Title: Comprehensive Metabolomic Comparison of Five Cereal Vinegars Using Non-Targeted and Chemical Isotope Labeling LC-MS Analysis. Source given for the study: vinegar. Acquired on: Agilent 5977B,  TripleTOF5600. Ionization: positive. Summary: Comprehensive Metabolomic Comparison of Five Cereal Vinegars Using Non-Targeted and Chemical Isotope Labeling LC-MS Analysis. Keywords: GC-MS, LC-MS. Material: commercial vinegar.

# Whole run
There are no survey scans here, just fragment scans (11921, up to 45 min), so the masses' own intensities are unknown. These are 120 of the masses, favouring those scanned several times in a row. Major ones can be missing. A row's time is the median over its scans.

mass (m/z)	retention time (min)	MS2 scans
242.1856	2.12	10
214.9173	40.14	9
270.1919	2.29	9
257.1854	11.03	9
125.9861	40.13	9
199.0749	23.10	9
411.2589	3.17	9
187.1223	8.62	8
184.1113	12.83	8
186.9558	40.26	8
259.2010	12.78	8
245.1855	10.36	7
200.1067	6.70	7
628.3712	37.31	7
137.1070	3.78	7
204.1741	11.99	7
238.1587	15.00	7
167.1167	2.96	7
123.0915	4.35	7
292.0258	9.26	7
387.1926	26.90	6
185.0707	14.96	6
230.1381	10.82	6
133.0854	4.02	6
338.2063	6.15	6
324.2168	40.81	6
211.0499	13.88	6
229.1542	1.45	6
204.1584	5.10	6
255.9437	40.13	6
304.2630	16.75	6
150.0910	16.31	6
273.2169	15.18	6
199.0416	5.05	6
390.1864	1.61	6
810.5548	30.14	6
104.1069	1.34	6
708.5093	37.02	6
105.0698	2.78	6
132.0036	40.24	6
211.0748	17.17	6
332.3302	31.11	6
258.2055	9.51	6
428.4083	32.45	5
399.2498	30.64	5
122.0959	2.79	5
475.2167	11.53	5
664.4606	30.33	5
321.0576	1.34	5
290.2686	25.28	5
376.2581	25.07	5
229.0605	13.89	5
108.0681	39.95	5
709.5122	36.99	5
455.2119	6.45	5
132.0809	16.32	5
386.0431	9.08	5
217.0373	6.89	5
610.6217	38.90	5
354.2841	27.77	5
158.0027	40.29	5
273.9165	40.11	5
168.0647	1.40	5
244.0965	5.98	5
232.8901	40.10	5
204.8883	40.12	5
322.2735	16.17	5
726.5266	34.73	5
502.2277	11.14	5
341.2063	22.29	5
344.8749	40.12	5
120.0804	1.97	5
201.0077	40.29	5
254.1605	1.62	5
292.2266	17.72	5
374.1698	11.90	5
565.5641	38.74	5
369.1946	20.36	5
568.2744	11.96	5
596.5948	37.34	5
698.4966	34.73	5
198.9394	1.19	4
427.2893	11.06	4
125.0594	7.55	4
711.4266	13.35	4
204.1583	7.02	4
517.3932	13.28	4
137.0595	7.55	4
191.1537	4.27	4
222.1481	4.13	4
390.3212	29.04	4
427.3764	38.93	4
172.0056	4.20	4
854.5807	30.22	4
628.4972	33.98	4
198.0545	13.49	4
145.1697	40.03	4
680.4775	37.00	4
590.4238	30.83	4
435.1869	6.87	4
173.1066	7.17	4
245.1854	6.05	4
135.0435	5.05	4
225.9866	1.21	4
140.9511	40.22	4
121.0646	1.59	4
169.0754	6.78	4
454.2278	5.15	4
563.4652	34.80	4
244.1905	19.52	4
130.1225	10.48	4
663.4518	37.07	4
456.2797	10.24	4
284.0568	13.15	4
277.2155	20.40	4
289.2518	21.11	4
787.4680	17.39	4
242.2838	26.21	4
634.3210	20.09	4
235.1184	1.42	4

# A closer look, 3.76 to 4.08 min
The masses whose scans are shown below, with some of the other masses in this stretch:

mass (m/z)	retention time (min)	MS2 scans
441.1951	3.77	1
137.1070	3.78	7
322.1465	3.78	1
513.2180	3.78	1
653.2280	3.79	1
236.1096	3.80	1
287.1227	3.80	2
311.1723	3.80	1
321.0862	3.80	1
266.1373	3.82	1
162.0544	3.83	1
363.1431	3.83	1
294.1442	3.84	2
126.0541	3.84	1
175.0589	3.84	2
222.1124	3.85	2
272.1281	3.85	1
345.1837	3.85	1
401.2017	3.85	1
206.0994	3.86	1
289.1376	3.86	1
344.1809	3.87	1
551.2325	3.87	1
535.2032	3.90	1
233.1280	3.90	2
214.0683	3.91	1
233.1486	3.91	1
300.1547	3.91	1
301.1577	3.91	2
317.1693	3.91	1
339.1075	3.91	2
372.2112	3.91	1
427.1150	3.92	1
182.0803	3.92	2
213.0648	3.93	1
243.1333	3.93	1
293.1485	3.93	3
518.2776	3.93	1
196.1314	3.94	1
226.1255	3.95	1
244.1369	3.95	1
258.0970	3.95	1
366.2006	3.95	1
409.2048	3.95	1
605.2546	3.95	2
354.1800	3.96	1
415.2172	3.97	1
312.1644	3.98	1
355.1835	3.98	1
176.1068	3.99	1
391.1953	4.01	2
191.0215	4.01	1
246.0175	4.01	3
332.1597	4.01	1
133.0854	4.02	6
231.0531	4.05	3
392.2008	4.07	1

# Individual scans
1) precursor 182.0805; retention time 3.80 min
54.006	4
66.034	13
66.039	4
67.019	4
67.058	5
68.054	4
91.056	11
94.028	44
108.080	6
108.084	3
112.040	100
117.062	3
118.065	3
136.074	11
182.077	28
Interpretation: Ion formula C9H12NO3+; adduct and structure open.

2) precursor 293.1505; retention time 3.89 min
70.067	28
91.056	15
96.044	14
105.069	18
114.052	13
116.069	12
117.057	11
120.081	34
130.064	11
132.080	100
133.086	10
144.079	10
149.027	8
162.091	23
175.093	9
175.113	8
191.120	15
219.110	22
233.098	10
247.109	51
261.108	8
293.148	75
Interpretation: Mass differences fit C2H6O to 247.109. By mass alone: 132.080 C9H10N+, 120.081 C8H10N+.

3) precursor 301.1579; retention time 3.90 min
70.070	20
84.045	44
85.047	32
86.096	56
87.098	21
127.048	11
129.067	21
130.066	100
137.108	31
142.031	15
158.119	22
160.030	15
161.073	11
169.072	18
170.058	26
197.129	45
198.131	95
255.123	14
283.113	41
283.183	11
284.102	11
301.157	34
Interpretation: Best ion formula, uncertain: C13H22N3O5+. What was isolated is the M+1 isotope of that ion.

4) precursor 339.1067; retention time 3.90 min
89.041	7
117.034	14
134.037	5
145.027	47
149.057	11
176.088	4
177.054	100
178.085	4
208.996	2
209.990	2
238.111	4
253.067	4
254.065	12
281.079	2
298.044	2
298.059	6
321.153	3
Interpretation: Mass differences fit C6H10O5 to 177.054. Best ion formula, uncertain: C16H19O8+. This spectrum alone may not be enough to confirm it.

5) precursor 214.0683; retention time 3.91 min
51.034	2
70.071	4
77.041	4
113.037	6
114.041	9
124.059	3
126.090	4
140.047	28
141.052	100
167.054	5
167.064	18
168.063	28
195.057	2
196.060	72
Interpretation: Mass differences fit H2O to 196.060, CH2O2 to 168.063. Ion formula C12H9N2O2+; adduct and structure open. What was isolated is the M+1 isotope of that ion.

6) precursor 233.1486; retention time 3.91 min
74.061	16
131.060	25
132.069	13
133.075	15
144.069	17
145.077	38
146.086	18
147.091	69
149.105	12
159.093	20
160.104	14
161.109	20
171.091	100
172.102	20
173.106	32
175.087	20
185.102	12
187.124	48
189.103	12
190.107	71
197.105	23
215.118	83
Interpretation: Best ion formula, uncertain: C10H21N2O4+. This spectrum alone may not be enough to confirm it.

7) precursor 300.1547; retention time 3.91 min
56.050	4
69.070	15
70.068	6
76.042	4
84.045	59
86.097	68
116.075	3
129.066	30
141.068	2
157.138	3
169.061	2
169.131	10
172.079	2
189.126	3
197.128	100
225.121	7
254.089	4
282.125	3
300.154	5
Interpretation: Ion C13H22N3O5+, likely [M+H]+ of C13H21N3O5; structure open.

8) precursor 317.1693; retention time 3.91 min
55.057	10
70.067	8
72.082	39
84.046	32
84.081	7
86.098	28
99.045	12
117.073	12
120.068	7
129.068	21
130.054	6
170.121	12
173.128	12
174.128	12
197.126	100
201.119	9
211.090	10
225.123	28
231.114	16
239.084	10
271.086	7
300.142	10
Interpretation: By mass alone: 174.128 C12H16N+, 84.081 C5H10N+.

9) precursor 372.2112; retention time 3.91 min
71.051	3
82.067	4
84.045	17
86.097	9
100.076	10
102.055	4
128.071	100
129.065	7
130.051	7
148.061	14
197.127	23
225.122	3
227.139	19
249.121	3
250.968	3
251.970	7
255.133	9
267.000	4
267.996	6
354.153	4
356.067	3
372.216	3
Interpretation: Fragment formulas: 227.139 C11H19N2O3+, 197.127 C10H17N2O2+, 148.061 C5H10NO4+, 128.071 C6H10NO2+, 100.076 C5H10NO+, 84.045 C4H6NO+. Ion C17H30N3O6+, likely [M+H]+ of C17H29N3O6; structure open.

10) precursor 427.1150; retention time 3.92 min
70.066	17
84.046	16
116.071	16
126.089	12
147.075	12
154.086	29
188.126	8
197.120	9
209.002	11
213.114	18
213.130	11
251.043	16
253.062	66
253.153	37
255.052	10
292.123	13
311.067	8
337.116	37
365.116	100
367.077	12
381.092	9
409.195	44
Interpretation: By mass alone: 116.071 C5H10NO2+, 70.066 C4H8N+.

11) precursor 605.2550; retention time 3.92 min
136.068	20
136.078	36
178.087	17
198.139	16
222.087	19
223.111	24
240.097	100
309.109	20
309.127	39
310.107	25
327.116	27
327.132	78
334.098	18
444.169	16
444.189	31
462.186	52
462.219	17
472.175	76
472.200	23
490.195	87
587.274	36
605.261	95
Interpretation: No annotation.

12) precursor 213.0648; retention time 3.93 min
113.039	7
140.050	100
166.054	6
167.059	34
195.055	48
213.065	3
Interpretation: Ion C12H9N2O2+, likely [M+H]+ of C12H8N2O2; structure open.

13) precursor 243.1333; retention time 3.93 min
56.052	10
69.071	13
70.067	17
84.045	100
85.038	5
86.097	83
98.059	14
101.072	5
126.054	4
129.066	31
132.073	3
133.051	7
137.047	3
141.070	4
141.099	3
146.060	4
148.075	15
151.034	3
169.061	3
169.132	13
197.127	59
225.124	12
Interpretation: Assigned ions: 197.127 C10H17N2O2+, 86.097 C5H12N+, 84.045 C4H6NO+. Ion formula C11H19N2O4+; adduct and structure open. Likely class: Carboxylic acids and derivatives.

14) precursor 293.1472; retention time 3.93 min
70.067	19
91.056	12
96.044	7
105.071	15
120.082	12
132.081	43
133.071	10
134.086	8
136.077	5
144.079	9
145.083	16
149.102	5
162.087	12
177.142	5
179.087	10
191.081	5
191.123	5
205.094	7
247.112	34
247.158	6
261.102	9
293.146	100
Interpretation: By mass alone: 120.082 C8H10N+.

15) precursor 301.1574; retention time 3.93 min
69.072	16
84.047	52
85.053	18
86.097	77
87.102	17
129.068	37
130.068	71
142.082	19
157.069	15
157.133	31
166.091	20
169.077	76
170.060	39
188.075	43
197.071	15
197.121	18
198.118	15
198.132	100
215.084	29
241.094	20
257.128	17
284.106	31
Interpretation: Best ion formula, uncertain: C13H22N3O5+. What was isolated is the M+1 isotope of that ion.

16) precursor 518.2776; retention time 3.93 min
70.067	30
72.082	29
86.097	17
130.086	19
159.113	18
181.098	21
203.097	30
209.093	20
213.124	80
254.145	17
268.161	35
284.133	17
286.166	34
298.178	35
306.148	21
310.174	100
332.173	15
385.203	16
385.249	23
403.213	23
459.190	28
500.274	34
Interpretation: By mass alone: 86.097 C5H12N+, 72.082 C4H10N+.

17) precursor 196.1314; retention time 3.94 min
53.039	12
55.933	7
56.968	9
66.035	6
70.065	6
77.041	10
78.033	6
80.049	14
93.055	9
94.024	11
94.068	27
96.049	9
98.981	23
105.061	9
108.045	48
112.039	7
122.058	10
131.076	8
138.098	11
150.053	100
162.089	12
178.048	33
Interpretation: By mass alone: 112.039 C5H6NO2+, 80.049 C5H6N+, 70.065 C4H8N+.

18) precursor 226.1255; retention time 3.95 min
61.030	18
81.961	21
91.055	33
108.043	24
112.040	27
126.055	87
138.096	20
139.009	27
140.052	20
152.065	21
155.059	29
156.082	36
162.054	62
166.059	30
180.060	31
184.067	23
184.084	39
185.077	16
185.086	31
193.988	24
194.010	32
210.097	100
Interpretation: By mass alone: 91.055 C7H7+.

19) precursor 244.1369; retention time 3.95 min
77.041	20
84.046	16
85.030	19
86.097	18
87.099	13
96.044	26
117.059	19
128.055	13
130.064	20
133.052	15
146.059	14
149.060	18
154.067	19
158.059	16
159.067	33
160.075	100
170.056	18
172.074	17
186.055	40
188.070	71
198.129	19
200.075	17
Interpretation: Best ion formula, uncertain: C11H19N2O4+. What was isolated is the M+1 isotope of that ion.

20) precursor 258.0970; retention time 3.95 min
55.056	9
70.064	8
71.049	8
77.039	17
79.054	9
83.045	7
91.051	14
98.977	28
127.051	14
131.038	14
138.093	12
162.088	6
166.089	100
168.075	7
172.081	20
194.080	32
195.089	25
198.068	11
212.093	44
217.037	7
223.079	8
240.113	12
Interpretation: Mass differences fit CH2O2 to 212.093. By mass alone: 79.054 C6H7+, 77.039 C6H5+.

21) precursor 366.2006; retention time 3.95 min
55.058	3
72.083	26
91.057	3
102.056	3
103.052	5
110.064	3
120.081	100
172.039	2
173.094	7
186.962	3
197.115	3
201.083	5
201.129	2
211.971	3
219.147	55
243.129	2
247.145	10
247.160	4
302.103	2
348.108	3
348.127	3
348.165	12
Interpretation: Ion C18H28N3O5+, likely [M+H]+ of C18H27N3O5; structure open. Likely class: Polypeptides.
Possible structures for C18H27N3O5 [M+H]+ (probability): Phe-Val-Thr, CC(C)C(NC(=O)C(N)Cc1ccccc1)C(=O)NC(C(=O)O)C(C)O: 21%; Val-Phe-Thr, CC(C)C(N)C(=O)NC(Cc1ccccc1)C(=O)NC(C(=O)O)C(C)O: 6%; other: 73%

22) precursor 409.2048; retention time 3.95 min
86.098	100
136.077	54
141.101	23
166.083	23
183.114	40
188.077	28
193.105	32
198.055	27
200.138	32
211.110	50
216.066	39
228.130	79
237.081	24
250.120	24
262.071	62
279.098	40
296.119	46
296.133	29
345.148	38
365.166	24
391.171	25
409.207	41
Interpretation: By mass alone: 136.077 C8H10NO+.

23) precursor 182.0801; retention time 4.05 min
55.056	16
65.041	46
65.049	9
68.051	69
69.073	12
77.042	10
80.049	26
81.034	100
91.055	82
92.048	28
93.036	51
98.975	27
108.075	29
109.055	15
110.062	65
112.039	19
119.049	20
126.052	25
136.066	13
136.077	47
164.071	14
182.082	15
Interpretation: Mass differences fit H2O to 164.071. Best ion formula, uncertain: C9H12NO3+. This ion alone may not settle the call.

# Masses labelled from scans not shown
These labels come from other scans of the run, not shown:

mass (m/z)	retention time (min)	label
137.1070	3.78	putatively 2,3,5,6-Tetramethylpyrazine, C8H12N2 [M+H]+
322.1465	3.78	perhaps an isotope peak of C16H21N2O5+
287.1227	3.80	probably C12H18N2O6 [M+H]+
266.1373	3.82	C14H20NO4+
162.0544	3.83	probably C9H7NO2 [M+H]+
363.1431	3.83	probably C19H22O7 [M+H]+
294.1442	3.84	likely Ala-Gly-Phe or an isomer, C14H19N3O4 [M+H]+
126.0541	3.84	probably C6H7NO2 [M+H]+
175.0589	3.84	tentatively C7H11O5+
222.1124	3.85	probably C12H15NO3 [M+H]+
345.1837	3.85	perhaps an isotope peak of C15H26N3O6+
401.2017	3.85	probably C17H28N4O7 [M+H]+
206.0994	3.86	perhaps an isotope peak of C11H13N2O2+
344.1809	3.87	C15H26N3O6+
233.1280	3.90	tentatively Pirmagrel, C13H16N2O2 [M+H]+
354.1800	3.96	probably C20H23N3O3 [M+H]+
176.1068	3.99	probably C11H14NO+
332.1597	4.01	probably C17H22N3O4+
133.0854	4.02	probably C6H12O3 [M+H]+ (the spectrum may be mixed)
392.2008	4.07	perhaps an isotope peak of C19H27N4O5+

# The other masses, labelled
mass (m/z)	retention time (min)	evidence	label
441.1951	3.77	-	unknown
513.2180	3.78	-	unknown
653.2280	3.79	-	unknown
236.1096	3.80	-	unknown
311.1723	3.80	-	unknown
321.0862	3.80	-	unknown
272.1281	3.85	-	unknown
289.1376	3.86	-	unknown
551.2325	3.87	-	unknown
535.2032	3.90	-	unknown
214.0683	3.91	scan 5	perhaps an isotope peak of C12H9N2O2+
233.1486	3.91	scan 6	tentatively C10H21N2O4+
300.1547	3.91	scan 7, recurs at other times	probably C13H21N3O5 [M+H]+ (perhaps background, or a peak's tail)
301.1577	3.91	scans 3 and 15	perhaps an isotope peak of C13H22N3O5+
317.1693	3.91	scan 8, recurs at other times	unknown (perhaps background, or a peak's tail)
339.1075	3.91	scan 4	tentatively C16H19O8+
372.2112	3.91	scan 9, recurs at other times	probably C17H29N3O6 [M+H]+ (perhaps background, or a peak's tail)
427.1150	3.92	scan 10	unknown
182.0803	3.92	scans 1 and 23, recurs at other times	C9H12NO3+ (perhaps background, or a peak's tail)
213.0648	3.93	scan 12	probably C12H8N2O2 [M+H]+
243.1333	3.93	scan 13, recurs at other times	C11H19N2O4+ (perhaps background, or a peak's tail)
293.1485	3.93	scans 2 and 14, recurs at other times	unknown (perhaps background, or a peak's tail)
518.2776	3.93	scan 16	unknown
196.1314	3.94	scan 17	unknown
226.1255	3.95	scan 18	unknown
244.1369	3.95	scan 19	perhaps an isotope peak of C11H19N2O4+
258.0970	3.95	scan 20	unknown
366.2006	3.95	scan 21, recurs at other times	probably C18H27N3O5 [M+H]+ (perhaps background, or a peak's tail)
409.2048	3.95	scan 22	unknown
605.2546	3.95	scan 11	unknown
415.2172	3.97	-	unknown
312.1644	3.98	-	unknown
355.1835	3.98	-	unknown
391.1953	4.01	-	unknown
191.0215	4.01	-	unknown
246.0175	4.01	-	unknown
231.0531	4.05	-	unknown